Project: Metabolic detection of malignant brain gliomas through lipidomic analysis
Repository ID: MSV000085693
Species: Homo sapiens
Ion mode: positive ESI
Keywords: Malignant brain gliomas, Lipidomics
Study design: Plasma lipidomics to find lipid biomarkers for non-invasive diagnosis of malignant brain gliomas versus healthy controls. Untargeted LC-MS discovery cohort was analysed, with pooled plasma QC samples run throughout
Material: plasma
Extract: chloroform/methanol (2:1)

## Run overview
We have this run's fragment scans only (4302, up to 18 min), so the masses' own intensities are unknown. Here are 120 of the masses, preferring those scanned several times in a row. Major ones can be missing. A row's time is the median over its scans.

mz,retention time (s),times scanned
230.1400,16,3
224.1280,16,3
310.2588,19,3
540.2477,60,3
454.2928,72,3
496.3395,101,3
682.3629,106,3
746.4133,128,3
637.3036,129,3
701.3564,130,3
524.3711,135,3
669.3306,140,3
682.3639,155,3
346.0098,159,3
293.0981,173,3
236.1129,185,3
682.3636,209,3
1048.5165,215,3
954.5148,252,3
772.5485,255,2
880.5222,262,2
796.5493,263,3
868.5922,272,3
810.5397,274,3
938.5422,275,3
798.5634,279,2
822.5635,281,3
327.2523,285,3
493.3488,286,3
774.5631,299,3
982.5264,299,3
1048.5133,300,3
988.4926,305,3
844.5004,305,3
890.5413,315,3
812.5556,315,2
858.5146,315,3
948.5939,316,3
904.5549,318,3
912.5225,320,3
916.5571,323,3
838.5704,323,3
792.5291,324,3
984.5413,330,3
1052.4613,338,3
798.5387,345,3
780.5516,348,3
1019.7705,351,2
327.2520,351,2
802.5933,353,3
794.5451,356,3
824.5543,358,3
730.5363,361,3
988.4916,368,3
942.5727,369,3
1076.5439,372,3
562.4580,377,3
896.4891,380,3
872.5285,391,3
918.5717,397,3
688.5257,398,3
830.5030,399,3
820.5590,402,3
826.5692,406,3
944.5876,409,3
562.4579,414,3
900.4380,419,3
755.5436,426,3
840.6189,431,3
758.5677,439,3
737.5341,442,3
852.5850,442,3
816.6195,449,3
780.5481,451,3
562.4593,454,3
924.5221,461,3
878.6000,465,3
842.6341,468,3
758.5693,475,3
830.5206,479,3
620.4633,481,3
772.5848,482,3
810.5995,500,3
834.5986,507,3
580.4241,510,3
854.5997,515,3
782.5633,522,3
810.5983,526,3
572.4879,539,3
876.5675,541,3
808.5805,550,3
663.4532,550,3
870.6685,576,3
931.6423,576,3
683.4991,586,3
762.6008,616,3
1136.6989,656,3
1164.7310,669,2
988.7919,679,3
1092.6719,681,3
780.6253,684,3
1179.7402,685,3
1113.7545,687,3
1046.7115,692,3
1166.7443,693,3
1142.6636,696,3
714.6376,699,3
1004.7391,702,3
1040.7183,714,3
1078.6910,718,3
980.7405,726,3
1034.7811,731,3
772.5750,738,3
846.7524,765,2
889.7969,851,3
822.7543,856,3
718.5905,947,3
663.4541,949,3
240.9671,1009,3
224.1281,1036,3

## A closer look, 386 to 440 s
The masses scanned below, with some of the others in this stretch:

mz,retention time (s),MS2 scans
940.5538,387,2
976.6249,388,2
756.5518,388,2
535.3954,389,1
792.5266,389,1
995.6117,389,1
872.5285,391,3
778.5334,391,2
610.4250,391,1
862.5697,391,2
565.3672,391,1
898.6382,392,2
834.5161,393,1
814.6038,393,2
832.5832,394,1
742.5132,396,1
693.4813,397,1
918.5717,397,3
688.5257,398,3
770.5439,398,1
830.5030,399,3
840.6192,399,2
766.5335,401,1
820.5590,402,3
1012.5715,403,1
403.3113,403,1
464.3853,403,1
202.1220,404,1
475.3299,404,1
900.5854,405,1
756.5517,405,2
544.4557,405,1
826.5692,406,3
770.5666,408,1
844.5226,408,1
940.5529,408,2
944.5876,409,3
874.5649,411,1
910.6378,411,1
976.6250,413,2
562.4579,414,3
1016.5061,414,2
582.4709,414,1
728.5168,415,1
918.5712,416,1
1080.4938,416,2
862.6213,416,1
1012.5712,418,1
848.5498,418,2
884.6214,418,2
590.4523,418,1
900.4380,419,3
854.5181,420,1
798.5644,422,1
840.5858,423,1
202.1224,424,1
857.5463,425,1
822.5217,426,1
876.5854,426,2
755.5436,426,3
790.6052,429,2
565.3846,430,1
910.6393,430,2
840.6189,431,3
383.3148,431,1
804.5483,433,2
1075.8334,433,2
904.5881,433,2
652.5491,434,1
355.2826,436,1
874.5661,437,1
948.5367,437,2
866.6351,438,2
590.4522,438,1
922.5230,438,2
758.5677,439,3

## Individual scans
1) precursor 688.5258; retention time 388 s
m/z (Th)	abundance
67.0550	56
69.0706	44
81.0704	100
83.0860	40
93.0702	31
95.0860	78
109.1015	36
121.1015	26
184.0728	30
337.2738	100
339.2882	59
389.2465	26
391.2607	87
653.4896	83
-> Mass differences fit H2O + NH3 to 653.4896. Formula candidates: C38H75NO7P+ 0.74. If right, neutral C38H74NO7P, [M+H]+. Under C38H75NO7P+: fragment formulas: 653.4896 C38H70O6P+, 391.2607 C20H40O5P+, 389.2465 C20H38O5P+, 339.2882 C21H39O3+, 337.2738 C21H37O3+, 184.0728 C5H15NO4P+, 121.1015 C9H13+, 109.1015 C8H13+, 95.0860 C7H11+, 93.0702 C7H9+, 83.0860 C6H11+, 81.0704 C6H9+, 69.0706 C5H9+, 67.0550 C5H7+.

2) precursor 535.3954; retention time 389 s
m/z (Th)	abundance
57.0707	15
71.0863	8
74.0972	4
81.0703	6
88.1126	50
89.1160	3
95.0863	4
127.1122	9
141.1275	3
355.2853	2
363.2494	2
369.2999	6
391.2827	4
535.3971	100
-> Ion formula C30H56NaO6+; adduct and structure open.

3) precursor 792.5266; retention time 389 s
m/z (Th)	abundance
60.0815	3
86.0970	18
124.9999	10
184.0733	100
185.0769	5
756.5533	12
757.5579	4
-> Mass differences fit HCl to 756.5533. By mass alone: 86.0970 C5H12N+.

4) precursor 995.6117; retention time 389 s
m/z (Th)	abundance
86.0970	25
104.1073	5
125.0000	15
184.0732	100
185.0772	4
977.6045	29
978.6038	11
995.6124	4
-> Mass differences fit H2O to 977.6045. By mass alone: 86.0970 C5H12N+.

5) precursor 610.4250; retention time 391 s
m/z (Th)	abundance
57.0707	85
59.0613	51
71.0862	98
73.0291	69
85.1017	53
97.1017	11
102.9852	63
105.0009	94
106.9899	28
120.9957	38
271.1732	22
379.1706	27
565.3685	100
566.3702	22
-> Mass differences fit C2H7N to 565.3685. By mass alone: 97.1017 C7H13+, 85.1017 C6H13+, 73.0291 C3H5O2+, 71.0862 C5H11+, 59.0613 C2H7N2+, 57.0707 C4H9+.

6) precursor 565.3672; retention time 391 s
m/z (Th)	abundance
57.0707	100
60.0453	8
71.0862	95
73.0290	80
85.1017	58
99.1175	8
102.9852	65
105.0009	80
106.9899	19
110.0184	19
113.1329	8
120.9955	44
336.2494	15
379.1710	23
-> By mass alone: 113.1329 C8H17+, 99.1175 C7H15+, 85.1017 C6H13+, 73.0290 C3H5O2+, 71.0862 C5H11+, 60.0453 C2H6NO+, 57.0707 C4H9+.

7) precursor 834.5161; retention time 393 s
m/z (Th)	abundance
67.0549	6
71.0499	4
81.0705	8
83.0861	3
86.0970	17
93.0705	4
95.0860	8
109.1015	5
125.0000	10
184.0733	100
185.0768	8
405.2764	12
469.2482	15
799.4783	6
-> By mass alone: 95.0860 C7H11+, 86.0970 C5H12N+, 81.0705 C6H9+, 67.0549 C5H7+.

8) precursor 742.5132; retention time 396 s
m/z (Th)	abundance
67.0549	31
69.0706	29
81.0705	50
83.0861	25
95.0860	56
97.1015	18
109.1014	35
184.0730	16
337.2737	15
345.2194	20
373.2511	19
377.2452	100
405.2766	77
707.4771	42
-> Mass differences fit H2O + NH3 to 707.4771. By mass alone: 109.1014 C8H13+, 97.1015 C7H13+, 95.0860 C7H11+, 83.0861 C6H11+, 81.0705 C6H9+, 69.0706 C5H9+, 67.0549 C5H7+.

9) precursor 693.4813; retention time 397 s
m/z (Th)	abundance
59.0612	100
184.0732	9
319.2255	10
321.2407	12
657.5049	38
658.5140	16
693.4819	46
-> Mass differences fit HCl to 657.5049. By mass alone: 59.0612 C2H7N2+.

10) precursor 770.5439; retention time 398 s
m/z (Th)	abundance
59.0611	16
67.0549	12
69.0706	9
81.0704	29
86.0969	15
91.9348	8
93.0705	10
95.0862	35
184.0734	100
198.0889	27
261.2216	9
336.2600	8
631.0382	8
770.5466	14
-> By mass alone: 95.0862 C7H11+, 93.0705 C7H9+, 86.0969 C5H12N+, 81.0704 C6H9+, 69.0706 C5H9+, 67.0549 C5H7+, 59.0611 C2H7N2+.

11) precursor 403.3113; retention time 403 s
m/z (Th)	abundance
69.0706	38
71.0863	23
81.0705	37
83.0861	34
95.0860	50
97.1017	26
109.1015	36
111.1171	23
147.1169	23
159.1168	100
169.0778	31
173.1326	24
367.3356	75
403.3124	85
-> Mass differences fit HCl to 367.3356. By mass alone: 159.1168 C12H15+, 147.1169 C11H15+, 111.1171 C8H15+, 109.1015 C8H13+, 97.1017 C7H13+, 95.0860 C7H11+, 83.0861 C6H11+, 81.0705 C6H9+, 71.0863 C5H11+, 69.0706 C5H9+.

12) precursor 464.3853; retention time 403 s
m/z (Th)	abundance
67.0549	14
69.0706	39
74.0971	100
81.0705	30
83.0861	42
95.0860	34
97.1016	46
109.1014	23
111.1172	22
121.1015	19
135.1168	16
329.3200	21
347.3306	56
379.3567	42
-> By mass alone: 135.1168 C10H15+, 121.1015 C9H13+, 111.1172 C8H15+, 109.1014 C8H13+, 97.1016 C7H13+, 95.0860 C7H11+, 83.0861 C6H11+, 81.0705 C6H9+, 74.0971 C4H12N+, 69.0706 C5H9+, 67.0549 C5H7+. Formula candidates: C32H50NO+ 0.24; C27H50N3O3+ 0.09.

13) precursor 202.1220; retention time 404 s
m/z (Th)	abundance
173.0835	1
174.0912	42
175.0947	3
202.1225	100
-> Tentatively 6-ethoxy-2,4-dimethylquinoline, CCOc1ccc2nc(C)cc(C)c2c1 (C13H15NO, [M+H]+).
Possible structures for C13H15NO [M+H]+ (probability):
- 6-ethoxy-2,4-dimethylquinoline, CCOc1ccc2nc(C)cc(C)c2c1 (0.66)
- other (0.34)
Peaks:
- m/z 202.1225 precursor
- m/z 174.0912 C11H12NO+

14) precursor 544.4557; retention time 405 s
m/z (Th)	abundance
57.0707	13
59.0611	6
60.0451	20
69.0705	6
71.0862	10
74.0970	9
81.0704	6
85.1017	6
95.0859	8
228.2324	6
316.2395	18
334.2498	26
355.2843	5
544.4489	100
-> By mass alone: 95.0859 C7H11+, 85.1017 C6H13+, 81.0704 C6H9+, 74.0970 C4H12N+, 71.0862 C5H11+, 69.0705 C5H9+, 60.0451 C2H6NO+, 59.0611 C2H7N2+, 57.0707 C4H9+.

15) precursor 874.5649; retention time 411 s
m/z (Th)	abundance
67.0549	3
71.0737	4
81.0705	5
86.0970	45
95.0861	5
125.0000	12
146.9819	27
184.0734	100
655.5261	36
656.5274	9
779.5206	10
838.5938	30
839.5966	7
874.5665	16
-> Mass differences fit HCl to 838.5938. By mass alone: 95.0861 C7H11+, 86.0970 C5H12N+.

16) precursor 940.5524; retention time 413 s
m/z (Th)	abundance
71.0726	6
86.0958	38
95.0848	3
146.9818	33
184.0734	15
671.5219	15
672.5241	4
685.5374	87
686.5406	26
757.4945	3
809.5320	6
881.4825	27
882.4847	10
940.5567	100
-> Mass differences fit C3H9N to 881.4825. By mass alone: 86.0958 C5H12N+.

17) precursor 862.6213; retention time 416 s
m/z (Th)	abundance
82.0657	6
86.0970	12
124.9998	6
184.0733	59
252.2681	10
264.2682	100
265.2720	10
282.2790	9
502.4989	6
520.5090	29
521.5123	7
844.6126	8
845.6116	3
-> By mass alone: 86.0970 C5H12N+, 82.0657 C5H8N+.

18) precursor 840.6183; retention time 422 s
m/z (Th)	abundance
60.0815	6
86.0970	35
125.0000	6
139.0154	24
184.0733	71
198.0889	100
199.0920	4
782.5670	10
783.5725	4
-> By mass alone: 86.0970 C5H12N+, 60.0815 C3H10N+.

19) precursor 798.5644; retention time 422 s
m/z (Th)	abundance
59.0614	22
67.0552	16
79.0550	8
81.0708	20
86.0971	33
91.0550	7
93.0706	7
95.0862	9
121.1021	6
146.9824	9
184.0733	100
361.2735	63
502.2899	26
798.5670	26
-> Tentatively the lipid PC 36:4;O (C44H80NO9P, [M+H]+).
Peaks:
- m/z 798.5670 precursor
- m/z 361.2735 C23H37O3+
- m/z 184.0733 C5H15NO4P+
- m/z 121.1021 C9H13+
- m/z 95.0862 C7H11+
- m/z 93.0706 C7H9+
- m/z 91.0550 C7H7+
- m/z 86.0971 C5H12N+
- m/z 81.0708 C6H9+
- m/z 79.0550 C6H7+
- m/z 67.0552 C5H7+

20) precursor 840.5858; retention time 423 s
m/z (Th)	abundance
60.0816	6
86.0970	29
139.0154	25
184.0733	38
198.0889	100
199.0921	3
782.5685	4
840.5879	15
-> Ion formula probably C45H83N3O9P+.
Peaks:
- m/z 840.5879 precursor
- m/z 86.0970 C5H12N+
- m/z 60.0816 C3H10N+

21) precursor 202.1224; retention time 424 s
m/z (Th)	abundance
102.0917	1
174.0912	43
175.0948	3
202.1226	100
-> Tentatively 6-ethoxy-2,4-dimethylquinoline, CCOc1ccc2nc(C)cc(C)c2c1 (C13H15NO, [M+H]+).
Possible structures for C13H15NO [M+H]+ (probability):
- 6-ethoxy-2,4-dimethylquinoline, CCOc1ccc2nc(C)cc(C)c2c1 (0.66)
- other (0.34)
Peaks:
- m/z 202.1226 precursor
- m/z 174.0912 C11H12NO+

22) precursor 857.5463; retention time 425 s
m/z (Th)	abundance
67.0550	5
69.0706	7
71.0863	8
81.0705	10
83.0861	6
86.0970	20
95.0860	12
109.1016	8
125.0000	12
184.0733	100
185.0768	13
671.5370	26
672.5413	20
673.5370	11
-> By mass alone: 109.1016 C8H13+, 95.0860 C7H11+, 86.0970 C5H12N+, 83.0861 C6H11+, 81.0705 C6H9+, 71.0863 C5H11+, 69.0706 C5H9+, 67.0550 C5H7+.

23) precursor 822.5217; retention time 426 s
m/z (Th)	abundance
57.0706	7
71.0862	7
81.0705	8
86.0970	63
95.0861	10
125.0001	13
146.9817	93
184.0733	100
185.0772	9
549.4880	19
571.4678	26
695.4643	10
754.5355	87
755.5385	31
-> By mass alone: 95.0861 C7H11+, 86.0970 C5H12N+, 81.0705 C6H9+, 71.0862 C5H11+, 57.0706 C4H9+.

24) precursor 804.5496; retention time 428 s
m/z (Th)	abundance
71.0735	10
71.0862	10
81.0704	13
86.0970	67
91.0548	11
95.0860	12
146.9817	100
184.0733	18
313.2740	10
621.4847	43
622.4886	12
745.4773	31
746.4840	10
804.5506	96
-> Tentatively the lipid PC 36:4 (C44H80NO8P, [M+Na]+).
Peaks:
- m/z 804.5506 precursor
- m/z 746.4840 C41H72NaO8P+•
- m/z 745.4773 C41H71NaO8P+
- m/z 313.2740 C19H37O3+
- m/z 146.9817 C2H5NaO4P+
- m/z 95.0860 C7H11+
- m/z 91.0548 C7H7+
- m/z 86.0970 C5H12N+
- m/z 81.0704 C6H9+
- m/z 71.0862 C5H11+

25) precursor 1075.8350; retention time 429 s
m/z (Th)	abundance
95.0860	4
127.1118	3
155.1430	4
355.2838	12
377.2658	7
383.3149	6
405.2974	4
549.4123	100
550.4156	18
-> Ion formula C62H116NaO12+; adduct and structure open. Some main peaks are unassigned, so the spectrum may be mixed.

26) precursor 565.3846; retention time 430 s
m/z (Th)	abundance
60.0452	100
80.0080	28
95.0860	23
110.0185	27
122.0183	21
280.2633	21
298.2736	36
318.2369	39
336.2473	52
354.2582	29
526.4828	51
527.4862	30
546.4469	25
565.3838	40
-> Ion formula C31H58KO6+; adduct and structure open. Another ion of the same compound would help confirm this. Some main peaks are unassigned, so the spectrum may be mixed.

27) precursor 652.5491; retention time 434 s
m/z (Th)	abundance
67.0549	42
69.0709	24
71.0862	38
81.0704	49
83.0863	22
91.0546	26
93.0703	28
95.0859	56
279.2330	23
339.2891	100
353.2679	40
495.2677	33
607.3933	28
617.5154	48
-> Ion formula probably C39H74NO6+.
Peaks:
- m/z 617.5154 C39H69O5+
- m/z 353.2679 C21H37O4+
- m/z 339.2891 C21H39O3+
- m/z 279.2330 C18H31O2+
- m/z 95.0859 C7H11+
- m/z 93.0703 C7H9+
- m/z 91.0546 C7H7+
- m/z 83.0863 C6H11+
- m/z 81.0704 C6H9+
- m/z 71.0862 C5H11+
- m/z 69.0709 C5H9+
- m/z 67.0549 C5H7+

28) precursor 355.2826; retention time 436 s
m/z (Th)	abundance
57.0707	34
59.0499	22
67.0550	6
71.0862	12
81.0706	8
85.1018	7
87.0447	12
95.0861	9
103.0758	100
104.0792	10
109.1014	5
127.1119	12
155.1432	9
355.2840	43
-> Ion formula C21H39O4+; adduct and structure open. This scan alone may not settle the call.
Peaks:
- m/z 355.2840 precursor
- m/z 155.1432 C10H19O+
- m/z 127.1119 C8H15O+
- m/z 109.1014 C8H13+
- m/z 103.0758 C5H11O2+
- m/z 95.0861 C7H11+
- m/z 87.0447 C4H7O2+
- m/z 85.1018 C6H13+
- m/z 81.0706 C6H9+
- m/z 71.0862 C5H11+
- m/z 67.0550 C5H7+
- m/z 59.0499 C3H7O+
- m/z 57.0707 C4H9+

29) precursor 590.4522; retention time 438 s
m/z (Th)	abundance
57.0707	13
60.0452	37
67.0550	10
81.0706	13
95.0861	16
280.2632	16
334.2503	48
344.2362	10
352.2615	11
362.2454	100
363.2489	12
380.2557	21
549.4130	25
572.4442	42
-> Mass differences fit H2O to 572.4442. Formula candidates: C32H65NO6P+ 0.79; C34H60N3O5+ 0.20. If right, neutral C32H64NO6P, [M+H]+. Under C32H65NO6P+: assigned ions: 572.4442 C32H63NO5P+, 380.2557 C18H39NO5P+, 362.2454 C18H37NO4P+, 352.2615 C17H39NO4P+, 344.2362 C18H35NO3P+, 334.2503 C17H37NO3P+, 280.2632 C18H34NO+, 95.0861 C7H11+, 81.0706 C6H9+, 67.0550 C5H7+, 60.0452 C2H6NO+, 57.0707 C4H9+.

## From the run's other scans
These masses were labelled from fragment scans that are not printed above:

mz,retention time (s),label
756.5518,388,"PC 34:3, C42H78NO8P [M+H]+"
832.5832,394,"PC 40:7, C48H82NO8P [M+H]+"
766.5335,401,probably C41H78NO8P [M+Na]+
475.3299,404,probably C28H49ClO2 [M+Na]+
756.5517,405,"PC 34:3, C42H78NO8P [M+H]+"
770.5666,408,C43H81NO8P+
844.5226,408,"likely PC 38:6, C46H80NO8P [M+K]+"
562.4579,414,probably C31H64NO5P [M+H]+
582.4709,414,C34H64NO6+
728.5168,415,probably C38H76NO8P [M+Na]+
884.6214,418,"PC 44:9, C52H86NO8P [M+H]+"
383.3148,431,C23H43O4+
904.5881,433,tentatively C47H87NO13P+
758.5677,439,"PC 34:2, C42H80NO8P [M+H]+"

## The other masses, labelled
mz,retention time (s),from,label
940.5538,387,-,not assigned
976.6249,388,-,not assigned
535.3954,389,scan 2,probably C30H56NaO6+
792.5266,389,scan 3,not assigned
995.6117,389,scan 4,not assigned
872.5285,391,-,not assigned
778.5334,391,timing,probably [M+Na]+ of the molecule that gives 756.5518 (PC 34:3)
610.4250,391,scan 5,not assigned
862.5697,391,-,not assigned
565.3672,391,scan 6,not assigned
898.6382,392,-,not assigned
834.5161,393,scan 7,not assigned
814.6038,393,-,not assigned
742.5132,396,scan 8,not assigned
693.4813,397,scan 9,not assigned
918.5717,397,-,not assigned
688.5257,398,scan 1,not assigned
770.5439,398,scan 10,not assigned
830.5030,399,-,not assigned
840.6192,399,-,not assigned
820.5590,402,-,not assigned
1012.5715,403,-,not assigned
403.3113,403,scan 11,not assigned
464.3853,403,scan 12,not assigned
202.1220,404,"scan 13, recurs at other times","tentatively 6-ethoxy-2,4-dimethylquinoline, C13H15NO [M+H]+ (perhaps background, or a peak's tail)"
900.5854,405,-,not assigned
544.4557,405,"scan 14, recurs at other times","not assigned (perhaps background, or a peak's tail)"
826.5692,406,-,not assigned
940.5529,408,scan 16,not assigned
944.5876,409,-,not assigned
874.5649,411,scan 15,not assigned
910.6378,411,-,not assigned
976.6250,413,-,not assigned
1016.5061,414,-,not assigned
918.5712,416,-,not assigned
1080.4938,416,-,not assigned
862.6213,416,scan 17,not assigned
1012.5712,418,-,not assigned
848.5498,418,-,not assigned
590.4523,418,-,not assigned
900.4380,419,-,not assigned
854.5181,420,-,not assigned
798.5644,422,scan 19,"tentatively PC 36:4;O, C44H80NO9P [M+H]+"
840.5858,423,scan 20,tentatively C45H83N3O9P+
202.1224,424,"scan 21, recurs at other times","tentatively 6-ethoxy-2,4-dimethylquinoline, C13H15NO [M+H]+ (perhaps background, or a peak's tail)"
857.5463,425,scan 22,not assigned
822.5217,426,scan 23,not assigned
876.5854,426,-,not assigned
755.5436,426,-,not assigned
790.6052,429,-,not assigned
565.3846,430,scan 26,probably C31H58KO6+ (the spectrum may be mixed)
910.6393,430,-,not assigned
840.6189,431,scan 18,not assigned
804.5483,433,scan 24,"tentatively PC 36:4, C44H80NO8P [M+Na]+"
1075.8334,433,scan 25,probably C62H116NaO12+ (the spectrum may be mixed)
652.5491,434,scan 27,tentatively C39H74NO6+
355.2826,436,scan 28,probably C21H39O4+
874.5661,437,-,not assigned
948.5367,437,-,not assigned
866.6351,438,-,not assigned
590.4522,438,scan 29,not assigned
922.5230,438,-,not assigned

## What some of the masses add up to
- At 388 s, 2 masses probably come from one molecule, PC 34:3 (C42H78NO8P): 756.5518 [M+H]+ and 778.5334 [M+Na]+.